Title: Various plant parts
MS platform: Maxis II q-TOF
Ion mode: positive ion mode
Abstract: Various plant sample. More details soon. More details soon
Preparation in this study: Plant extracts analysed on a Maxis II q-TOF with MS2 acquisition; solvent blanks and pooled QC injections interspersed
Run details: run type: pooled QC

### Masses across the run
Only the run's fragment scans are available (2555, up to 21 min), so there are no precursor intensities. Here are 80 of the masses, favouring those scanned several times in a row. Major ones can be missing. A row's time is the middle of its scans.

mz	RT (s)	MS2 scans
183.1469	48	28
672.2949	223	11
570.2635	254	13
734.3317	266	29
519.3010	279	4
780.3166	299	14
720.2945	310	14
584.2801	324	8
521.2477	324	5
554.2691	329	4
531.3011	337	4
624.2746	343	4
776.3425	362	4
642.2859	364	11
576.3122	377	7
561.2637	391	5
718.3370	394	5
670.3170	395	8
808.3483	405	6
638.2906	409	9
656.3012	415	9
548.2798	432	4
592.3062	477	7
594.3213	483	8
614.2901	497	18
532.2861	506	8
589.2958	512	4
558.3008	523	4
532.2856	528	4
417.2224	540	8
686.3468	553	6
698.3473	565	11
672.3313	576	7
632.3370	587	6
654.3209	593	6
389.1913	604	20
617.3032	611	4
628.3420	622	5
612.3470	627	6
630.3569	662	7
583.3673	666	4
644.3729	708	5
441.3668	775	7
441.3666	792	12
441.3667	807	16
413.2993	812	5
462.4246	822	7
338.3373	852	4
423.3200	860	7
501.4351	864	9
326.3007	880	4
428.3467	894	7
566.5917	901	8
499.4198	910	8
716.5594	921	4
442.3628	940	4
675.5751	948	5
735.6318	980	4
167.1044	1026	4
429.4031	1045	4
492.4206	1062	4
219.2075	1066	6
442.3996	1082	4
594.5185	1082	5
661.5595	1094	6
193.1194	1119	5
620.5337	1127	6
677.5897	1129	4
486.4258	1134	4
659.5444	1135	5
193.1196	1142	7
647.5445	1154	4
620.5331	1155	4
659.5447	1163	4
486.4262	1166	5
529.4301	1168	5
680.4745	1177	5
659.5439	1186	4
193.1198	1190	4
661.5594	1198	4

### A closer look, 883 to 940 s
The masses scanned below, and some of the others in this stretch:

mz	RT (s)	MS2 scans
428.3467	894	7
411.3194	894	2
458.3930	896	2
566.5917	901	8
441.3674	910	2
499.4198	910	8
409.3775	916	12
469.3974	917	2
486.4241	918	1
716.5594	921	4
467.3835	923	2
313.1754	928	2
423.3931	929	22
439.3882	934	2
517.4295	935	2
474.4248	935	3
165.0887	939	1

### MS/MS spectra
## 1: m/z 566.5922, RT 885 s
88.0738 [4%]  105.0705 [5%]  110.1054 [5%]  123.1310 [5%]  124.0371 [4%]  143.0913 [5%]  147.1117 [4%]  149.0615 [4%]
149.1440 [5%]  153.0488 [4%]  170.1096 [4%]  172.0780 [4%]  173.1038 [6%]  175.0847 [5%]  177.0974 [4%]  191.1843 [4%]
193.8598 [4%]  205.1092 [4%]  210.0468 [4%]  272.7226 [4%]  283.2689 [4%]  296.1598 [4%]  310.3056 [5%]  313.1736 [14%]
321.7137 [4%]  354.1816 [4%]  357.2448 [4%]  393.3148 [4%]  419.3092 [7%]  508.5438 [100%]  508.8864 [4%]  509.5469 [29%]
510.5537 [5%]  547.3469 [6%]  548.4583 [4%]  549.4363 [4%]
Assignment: Tentative formulas, best first: C37H76NO2+ 0.23.

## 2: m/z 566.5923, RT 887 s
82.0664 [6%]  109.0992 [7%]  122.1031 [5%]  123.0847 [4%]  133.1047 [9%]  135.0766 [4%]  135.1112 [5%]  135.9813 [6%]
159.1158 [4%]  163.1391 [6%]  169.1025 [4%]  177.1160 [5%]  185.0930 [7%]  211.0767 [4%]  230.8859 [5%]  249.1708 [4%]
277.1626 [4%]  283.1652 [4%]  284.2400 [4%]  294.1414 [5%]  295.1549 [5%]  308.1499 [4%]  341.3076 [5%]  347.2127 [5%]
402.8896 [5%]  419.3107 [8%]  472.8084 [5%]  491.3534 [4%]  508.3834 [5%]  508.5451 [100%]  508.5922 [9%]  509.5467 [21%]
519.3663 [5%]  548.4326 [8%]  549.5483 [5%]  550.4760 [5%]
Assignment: Fragments with one fitting formula: 82.0664 C5H8N+. Tentative formulas, best first: C37H76NO2+ 0.21.

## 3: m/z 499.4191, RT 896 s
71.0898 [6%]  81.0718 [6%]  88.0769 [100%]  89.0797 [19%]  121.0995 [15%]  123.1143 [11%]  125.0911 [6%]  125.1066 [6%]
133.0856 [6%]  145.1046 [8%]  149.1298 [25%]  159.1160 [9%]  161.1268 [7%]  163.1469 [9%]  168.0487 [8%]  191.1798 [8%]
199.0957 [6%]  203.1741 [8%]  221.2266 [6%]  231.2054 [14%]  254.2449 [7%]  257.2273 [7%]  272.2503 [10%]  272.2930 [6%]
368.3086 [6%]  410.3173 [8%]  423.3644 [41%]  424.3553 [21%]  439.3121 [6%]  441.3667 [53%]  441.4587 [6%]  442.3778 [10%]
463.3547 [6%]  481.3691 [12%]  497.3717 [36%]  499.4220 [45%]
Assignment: Tentative composition C32H55N2O2+. Another ion of the same compound would help confirm this.
Annotated peaks: 499.4220 = precursor; 441.3667 = C30H49O2+ loss of C2H6N2; 424.3553 = C29H46NO+ loss of C3H9NO; 423.3644 = C30H47O+ loss of C2H8N2O; 272.2930 = C17H38NO+; 257.2273 = C19H29+; 254.2449 = C16H32NO+; 231.2054 = C12H27N2O2+; 221.2266 = C16H29+; 203.1741 = C10H23N2O2+; 191.1798 = C14H23+; 163.1469 = C12H19+; 161.1268 = C7H17N2O2+; 159.1160 = C12H15+; 149.1298 = C6H17N2O2+; 125.1066 = C7H13N2+; 121.0995 = C9H13+; 88.0769 = C4H10NO+

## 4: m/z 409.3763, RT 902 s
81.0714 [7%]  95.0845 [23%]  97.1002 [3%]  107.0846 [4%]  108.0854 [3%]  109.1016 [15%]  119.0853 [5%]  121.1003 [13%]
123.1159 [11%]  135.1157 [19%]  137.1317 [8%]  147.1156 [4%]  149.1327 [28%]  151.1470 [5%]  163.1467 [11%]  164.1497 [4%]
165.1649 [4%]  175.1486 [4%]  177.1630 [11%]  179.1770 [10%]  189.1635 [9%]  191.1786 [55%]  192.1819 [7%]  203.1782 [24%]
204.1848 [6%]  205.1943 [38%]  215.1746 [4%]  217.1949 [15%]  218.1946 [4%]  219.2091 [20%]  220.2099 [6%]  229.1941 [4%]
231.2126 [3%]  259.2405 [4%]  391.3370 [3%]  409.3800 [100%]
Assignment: The ion at 205.1943 would be the monomer if this is a proton-bound dimer. Fragments with one fitting formula: 165.1649 C12H21+, 149.1327 C11H17+, 109.1016 C8H13+, 97.1002 C7H13+, 81.0714 C6H9+. Tentative formulas, best first: C25H49N2O2+ 0.20.

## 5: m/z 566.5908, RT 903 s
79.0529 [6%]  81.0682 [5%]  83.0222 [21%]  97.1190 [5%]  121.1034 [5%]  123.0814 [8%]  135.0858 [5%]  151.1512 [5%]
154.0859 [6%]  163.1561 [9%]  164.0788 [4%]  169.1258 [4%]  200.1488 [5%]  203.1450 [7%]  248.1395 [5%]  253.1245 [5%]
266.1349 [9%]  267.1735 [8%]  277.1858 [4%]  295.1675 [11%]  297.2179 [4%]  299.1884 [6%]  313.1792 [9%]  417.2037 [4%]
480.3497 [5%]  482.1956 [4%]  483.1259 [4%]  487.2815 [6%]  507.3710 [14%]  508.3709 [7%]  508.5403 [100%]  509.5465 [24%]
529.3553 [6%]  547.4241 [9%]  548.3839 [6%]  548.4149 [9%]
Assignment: Fragments with one fitting formula: 163.1561 C6H19N4O+, 83.0222 C3H3N2O+. Tentative formulas, best first: C37H76NO2+ 0.44.

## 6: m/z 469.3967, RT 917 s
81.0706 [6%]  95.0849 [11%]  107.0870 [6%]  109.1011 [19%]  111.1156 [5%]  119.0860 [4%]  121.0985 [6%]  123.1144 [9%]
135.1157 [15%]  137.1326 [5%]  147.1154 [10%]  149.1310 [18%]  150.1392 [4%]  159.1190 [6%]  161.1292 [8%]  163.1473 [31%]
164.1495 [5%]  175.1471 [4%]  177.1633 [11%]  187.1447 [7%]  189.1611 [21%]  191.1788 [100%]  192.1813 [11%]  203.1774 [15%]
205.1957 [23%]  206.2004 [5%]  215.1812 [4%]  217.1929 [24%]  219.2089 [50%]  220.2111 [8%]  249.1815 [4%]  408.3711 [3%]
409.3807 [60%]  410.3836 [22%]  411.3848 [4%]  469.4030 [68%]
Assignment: Fragments with one fitting formula: 111.1156 C8H15+, 107.0870 C8H11+, 81.0706 C6H9+. Tentative formulas, best first: C27H53N2O4+ 0.14.

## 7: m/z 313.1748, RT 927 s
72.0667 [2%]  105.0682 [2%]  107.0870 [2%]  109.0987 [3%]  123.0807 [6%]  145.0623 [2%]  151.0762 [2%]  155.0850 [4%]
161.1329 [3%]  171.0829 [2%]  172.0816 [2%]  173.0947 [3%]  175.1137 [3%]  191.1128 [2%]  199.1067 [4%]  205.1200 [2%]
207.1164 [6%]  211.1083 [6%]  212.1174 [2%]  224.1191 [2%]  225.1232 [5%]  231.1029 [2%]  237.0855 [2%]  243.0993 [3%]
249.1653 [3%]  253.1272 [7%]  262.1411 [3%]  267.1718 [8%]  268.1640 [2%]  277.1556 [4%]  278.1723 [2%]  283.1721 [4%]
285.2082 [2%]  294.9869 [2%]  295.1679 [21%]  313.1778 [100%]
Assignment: Neutral losses: 2 H2O to 277.1556. Fragments with one fitting formula: 107.0870 C8H11+.

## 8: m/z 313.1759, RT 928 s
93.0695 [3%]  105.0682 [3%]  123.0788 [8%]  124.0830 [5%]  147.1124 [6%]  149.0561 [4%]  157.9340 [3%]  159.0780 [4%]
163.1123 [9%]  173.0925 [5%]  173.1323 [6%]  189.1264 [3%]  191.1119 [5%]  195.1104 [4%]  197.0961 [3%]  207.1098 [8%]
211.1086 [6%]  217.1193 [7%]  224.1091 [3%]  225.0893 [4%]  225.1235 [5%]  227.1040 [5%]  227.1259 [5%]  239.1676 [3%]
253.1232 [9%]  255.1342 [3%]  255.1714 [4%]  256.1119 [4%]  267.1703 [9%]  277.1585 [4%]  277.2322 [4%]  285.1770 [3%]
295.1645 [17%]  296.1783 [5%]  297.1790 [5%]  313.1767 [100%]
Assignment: Tentative composition C20H25O3+. This scan alone may not settle the call.

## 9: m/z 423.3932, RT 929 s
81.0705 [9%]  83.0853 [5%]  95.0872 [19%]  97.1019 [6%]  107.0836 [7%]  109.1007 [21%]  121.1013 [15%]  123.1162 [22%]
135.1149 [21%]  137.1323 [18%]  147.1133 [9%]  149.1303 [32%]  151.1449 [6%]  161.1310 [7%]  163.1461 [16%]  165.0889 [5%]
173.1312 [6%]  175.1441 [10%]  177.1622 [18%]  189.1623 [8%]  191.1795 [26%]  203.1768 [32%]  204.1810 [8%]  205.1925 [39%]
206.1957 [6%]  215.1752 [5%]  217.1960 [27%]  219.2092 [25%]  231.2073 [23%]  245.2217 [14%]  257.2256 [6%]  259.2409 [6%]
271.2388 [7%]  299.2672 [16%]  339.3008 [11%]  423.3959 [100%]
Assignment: Tentative composition C31H51+. This scan alone may not settle the call.
Annotated peaks: 423.3959 = precursor; 339.3008 = C25H39+ loss of C6H12; 271.2388 = C20H31+ loss of C11H20; 259.2409 = C19H31+ loss of C12H20; 257.2256 = C19H29+ loss of C12H22; 219.2092 = C16H27+; 217.1960 = C16H25+; 205.1925 = C15H25+; 203.1768 = C15H23+; 191.1795 = C14H23+; 189.1623 = C14H21+; 177.1622 = C13H21+; 173.1312 = C13H17+; 163.1461 = C12H19+; 161.1310 = C12H17+; 149.1303 = C11H17+; 137.1323 = C10H17+; 135.1149 = C10H15+; 123.1162 = C9H15+; 121.1013 = C9H13+; 109.1007 = C8H13+; 107.0836 = C8H11+; 97.1019 = C7H13+; 95.0872 = C7H11+; 83.0853 = C6H11+; 81.0705 = C6H9+

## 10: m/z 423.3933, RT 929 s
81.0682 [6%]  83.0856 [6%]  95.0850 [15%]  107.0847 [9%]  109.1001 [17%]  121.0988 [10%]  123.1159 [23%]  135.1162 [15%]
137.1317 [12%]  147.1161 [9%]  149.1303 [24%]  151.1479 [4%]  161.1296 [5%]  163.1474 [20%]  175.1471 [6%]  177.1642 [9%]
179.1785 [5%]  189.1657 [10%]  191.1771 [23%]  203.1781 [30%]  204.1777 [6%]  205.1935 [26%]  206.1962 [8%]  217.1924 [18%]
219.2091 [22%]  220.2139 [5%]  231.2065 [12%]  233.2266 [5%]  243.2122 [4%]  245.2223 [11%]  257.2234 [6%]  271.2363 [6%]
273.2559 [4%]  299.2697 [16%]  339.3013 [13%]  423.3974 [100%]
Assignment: Tentative composition C31H51+. This scan alone may not settle the call.
Annotated peaks: 423.3974 = precursor; 339.3013 = C25H39+ loss of C6H12; 299.2697 = C22H35+ loss of C9H16; 273.2559 = C20H33+ loss of C11H18; 257.2234 = C19H29+ loss of C12H22; 243.2122 = C18H27+ loss of C13H24; 233.2266 = C17H29+ loss of C14H22; 219.2091 = C16H27+; 217.1924 = C16H25+; 205.1935 = C15H25+; 203.1781 = C15H23+; 191.1771 = C14H23+; 179.1785 = C13H23+; 177.1642 = C13H21+; 175.1471 = C13H19+; 163.1474 = C12H19+; 151.1479 = C11H19+; 149.1303 = C11H17+; 147.1161 = C11H15+; 137.1317 = C10H17+; 135.1162 = C10H15+; 123.1159 = C9H15+; 109.1001 = C8H13+; 107.0847 = C8H11+; 95.0850 = C7H11+; 83.0856 = C6H11+; 81.0682 = C6H9+

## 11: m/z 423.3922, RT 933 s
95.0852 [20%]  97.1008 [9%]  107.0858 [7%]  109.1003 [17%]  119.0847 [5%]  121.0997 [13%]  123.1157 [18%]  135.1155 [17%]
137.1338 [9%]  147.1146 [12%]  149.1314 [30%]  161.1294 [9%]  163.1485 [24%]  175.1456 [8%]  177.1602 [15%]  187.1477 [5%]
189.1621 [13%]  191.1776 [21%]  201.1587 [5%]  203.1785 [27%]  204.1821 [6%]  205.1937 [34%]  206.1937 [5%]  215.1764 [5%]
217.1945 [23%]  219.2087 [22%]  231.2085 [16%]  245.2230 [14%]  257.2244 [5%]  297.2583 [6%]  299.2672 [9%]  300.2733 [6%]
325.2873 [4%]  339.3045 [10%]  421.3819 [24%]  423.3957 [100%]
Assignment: Fragments with one fitting formula: 163.1485 C12H19+, 137.1338 C10H17+, 97.1008 C7H13+. Tentative formulas, best first: C26H51N2O2+ 0.27.

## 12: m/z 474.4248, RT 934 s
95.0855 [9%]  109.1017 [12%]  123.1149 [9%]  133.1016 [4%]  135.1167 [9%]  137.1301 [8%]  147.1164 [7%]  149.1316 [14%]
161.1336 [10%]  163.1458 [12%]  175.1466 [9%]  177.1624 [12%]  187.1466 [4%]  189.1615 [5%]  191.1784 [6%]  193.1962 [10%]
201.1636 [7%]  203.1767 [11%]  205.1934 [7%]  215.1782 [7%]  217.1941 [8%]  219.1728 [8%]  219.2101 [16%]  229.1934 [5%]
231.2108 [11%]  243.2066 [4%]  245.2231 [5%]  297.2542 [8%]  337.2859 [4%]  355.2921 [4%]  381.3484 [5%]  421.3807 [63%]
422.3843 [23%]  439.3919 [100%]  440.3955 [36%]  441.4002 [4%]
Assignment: Ion C31H56NO2+, likely [M+NH4]+ of C31H52O2; structure open. This scan alone may not settle the call.
Annotated peaks: 439.3919 = C31H51O+ loss of H2O + NH3; 421.3807 = C31H49+ loss of 2 H2O + NH3; 381.3484 = C28H45+; 245.2231 = C18H29+; 231.2108 = C17H27+; 229.1934 = C17H25+; 219.2101 = C16H27+; 219.1728 = C15H23O+; 217.1941 = C16H25+; 215.1782 = C16H23+; 205.1934 = C15H25+; 203.1767 = C15H23+; 201.1636 = C15H21+; 193.1962 = C14H25+; 191.1784 = C14H23+; 189.1615 = C14H21+; 187.1466 = C14H19+; 177.1624 = C13H21+; 175.1466 = C13H19+; 161.1336 = C12H17+; 149.1316 = C11H17+; 147.1164 = C11H15+; 135.1167 = C10H15+; 133.1016 = C10H13+; 123.1149 = C9H15+; 109.1017 = C8H13+; 95.0855 = C7H11+

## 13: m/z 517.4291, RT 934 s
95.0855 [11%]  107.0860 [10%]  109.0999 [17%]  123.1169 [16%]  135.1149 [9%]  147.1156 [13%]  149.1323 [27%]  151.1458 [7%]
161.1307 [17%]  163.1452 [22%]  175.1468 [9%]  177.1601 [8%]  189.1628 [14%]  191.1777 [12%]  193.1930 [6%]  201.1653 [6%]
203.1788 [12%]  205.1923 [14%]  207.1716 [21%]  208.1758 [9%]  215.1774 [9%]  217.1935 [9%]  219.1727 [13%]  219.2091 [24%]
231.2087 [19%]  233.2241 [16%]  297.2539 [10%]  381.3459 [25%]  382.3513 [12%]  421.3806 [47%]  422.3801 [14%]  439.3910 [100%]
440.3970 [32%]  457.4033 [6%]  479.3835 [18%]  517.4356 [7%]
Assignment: Fragments with one fitting formula: 107.0860 C8H11+.

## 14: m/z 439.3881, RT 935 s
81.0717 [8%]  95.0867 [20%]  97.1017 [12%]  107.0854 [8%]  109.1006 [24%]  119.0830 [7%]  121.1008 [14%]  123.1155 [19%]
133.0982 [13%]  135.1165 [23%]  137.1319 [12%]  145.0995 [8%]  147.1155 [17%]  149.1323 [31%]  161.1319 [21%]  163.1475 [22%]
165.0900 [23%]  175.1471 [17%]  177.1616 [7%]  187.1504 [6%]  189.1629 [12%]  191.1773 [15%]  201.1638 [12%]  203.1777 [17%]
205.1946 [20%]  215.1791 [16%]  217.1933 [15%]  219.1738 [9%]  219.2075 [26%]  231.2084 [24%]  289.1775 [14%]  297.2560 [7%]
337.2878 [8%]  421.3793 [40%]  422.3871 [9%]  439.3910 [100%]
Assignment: Comes out with scan 12, and together they fit one molecule, C31H52O2, as [M+NH4]+ there and [M+H-H2O]+ here. That would make the ion C31H51O+.
Annotated peaks: 439.3910 = precursor; 421.3793 = C31H49+ loss of H2O; 337.2878 = C25H37+ loss of C6H14O; 297.2560 = C22H33+ loss of C9H18O; 231.2084 = C17H27+; 219.1738 = C15H23O+; 217.1933 = C16H25+; 215.1791 = C16H23+; 205.1946 = C15H25+; 203.1777 = C15H23+; 201.1638 = C15H21+; 191.1773 = C14H23+; 189.1629 = C14H21+; 177.1616 = C13H21+; 175.1471 = C13H19+; 163.1475 = C12H19+; 161.1319 = C12H17+; 149.1323 = C11H17+; 147.1155 = C11H15+; 145.0995 = C11H13+; 137.1319 = C10H17+; 135.1165 = C10H15+; 123.1155 = C9H15+; 121.1008 = C9H13+; 109.1006 = C8H13+; 107.0854 = C8H11+; 97.1017 = C7H13+; 95.0867 = C7H11+

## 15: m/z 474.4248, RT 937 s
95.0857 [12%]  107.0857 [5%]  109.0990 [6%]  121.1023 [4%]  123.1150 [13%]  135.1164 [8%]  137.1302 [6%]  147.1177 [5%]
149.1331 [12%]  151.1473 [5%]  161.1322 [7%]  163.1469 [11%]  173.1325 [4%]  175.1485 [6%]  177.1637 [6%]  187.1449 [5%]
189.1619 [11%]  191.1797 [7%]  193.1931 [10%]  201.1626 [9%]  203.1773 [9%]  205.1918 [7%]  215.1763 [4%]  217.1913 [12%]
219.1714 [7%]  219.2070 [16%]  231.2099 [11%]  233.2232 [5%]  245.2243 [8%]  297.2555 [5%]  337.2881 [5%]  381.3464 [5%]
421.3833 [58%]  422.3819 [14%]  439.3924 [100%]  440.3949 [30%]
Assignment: Ion C31H56NO2+, likely [M+NH4]+ of C31H52O2; structure open. This scan alone may not settle the call.
Annotated peaks: 439.3924 = C31H51O+ loss of H2O + NH3; 422.3819 = C30H48N+; 421.3833 = C31H49+ loss of 2 H2O + NH3; 381.3464 = C28H45+; 245.2243 = C18H29+; 233.2232 = C17H29+; 231.2099 = C17H27+; 219.1714 = C15H23O+; 203.1773 = C15H23+; 201.1626 = C15H21+; 193.1931 = C14H25+; 191.1797 = C14H23+; 189.1619 = C14H21+; 177.1637 = C13H21+; 175.1485 = C13H19+; 163.1469 = C12H19+; 161.1322 = C12H17+; 151.1473 = C11H19+; 149.1331 = C11H17+; 147.1177 = C11H15+; 135.1164 = C10H15+; 123.1150 = C9H15+; 121.1023 = C9H13+; 107.0857 = C8H11+; 95.0857 = C7H11+

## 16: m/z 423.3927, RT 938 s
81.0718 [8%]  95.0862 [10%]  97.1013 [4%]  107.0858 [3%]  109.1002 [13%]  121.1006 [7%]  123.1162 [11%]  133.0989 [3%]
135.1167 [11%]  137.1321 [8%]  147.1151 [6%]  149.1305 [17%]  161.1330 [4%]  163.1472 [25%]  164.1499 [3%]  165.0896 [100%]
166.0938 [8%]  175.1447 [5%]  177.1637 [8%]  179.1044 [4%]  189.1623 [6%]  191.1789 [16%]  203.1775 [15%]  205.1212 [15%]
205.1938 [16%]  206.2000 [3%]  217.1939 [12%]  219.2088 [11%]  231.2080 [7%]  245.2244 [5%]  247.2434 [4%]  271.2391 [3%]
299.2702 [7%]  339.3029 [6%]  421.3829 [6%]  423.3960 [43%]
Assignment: Fragments with one fitting formula: 95.0862 C7H11+. Tentative formulas, best first: C26H51N2O2+ 0.46.

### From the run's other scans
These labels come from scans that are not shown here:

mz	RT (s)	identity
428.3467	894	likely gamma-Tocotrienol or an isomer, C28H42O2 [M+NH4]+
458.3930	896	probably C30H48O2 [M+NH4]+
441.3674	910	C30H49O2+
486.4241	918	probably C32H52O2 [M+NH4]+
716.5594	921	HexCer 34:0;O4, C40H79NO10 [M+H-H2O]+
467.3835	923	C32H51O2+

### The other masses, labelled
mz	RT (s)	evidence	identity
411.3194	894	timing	probably [M+H]+ of the molecule that gives 428.3467 (likely gamma-Tocotrienol or an isomer)
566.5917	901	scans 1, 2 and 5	unassigned
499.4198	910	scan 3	tentatively C32H55N2O2+
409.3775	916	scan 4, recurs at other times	unassigned (perhaps background, or a peak's tail)
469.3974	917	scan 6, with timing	probably [M+H]+ of the molecule that gives 486.4241 (C32H52O2)
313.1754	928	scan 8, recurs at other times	tentatively C20H25O3+ (perhaps background, or a peak's tail)
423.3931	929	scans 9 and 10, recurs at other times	tentatively C31H51+ (perhaps background, or a peak's tail)
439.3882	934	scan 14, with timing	probably [M+H-H2O]+ of the molecule that gives 474.4248 (C31H52O2)
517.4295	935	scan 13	unassigned
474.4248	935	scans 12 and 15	probably C31H52O2 [M+NH4]+
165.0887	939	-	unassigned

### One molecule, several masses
- At 894 s, 2 masses probably come from one molecule, likely gamma-Tocotrienol or an isomer (C28H42O2): 428.3467 [M+NH4]+ and 411.3194 [M+H]+.
- At 918 s, 2 masses probably come from one molecule, C32H52O2: 486.4241 [M+NH4]+ and 469.3974 [M+H]+.
- At 935 s, 2 masses probably come from one molecule, C31H52O2: 474.4248 [M+NH4]+ and 439.3882 [M+H-H2O]+.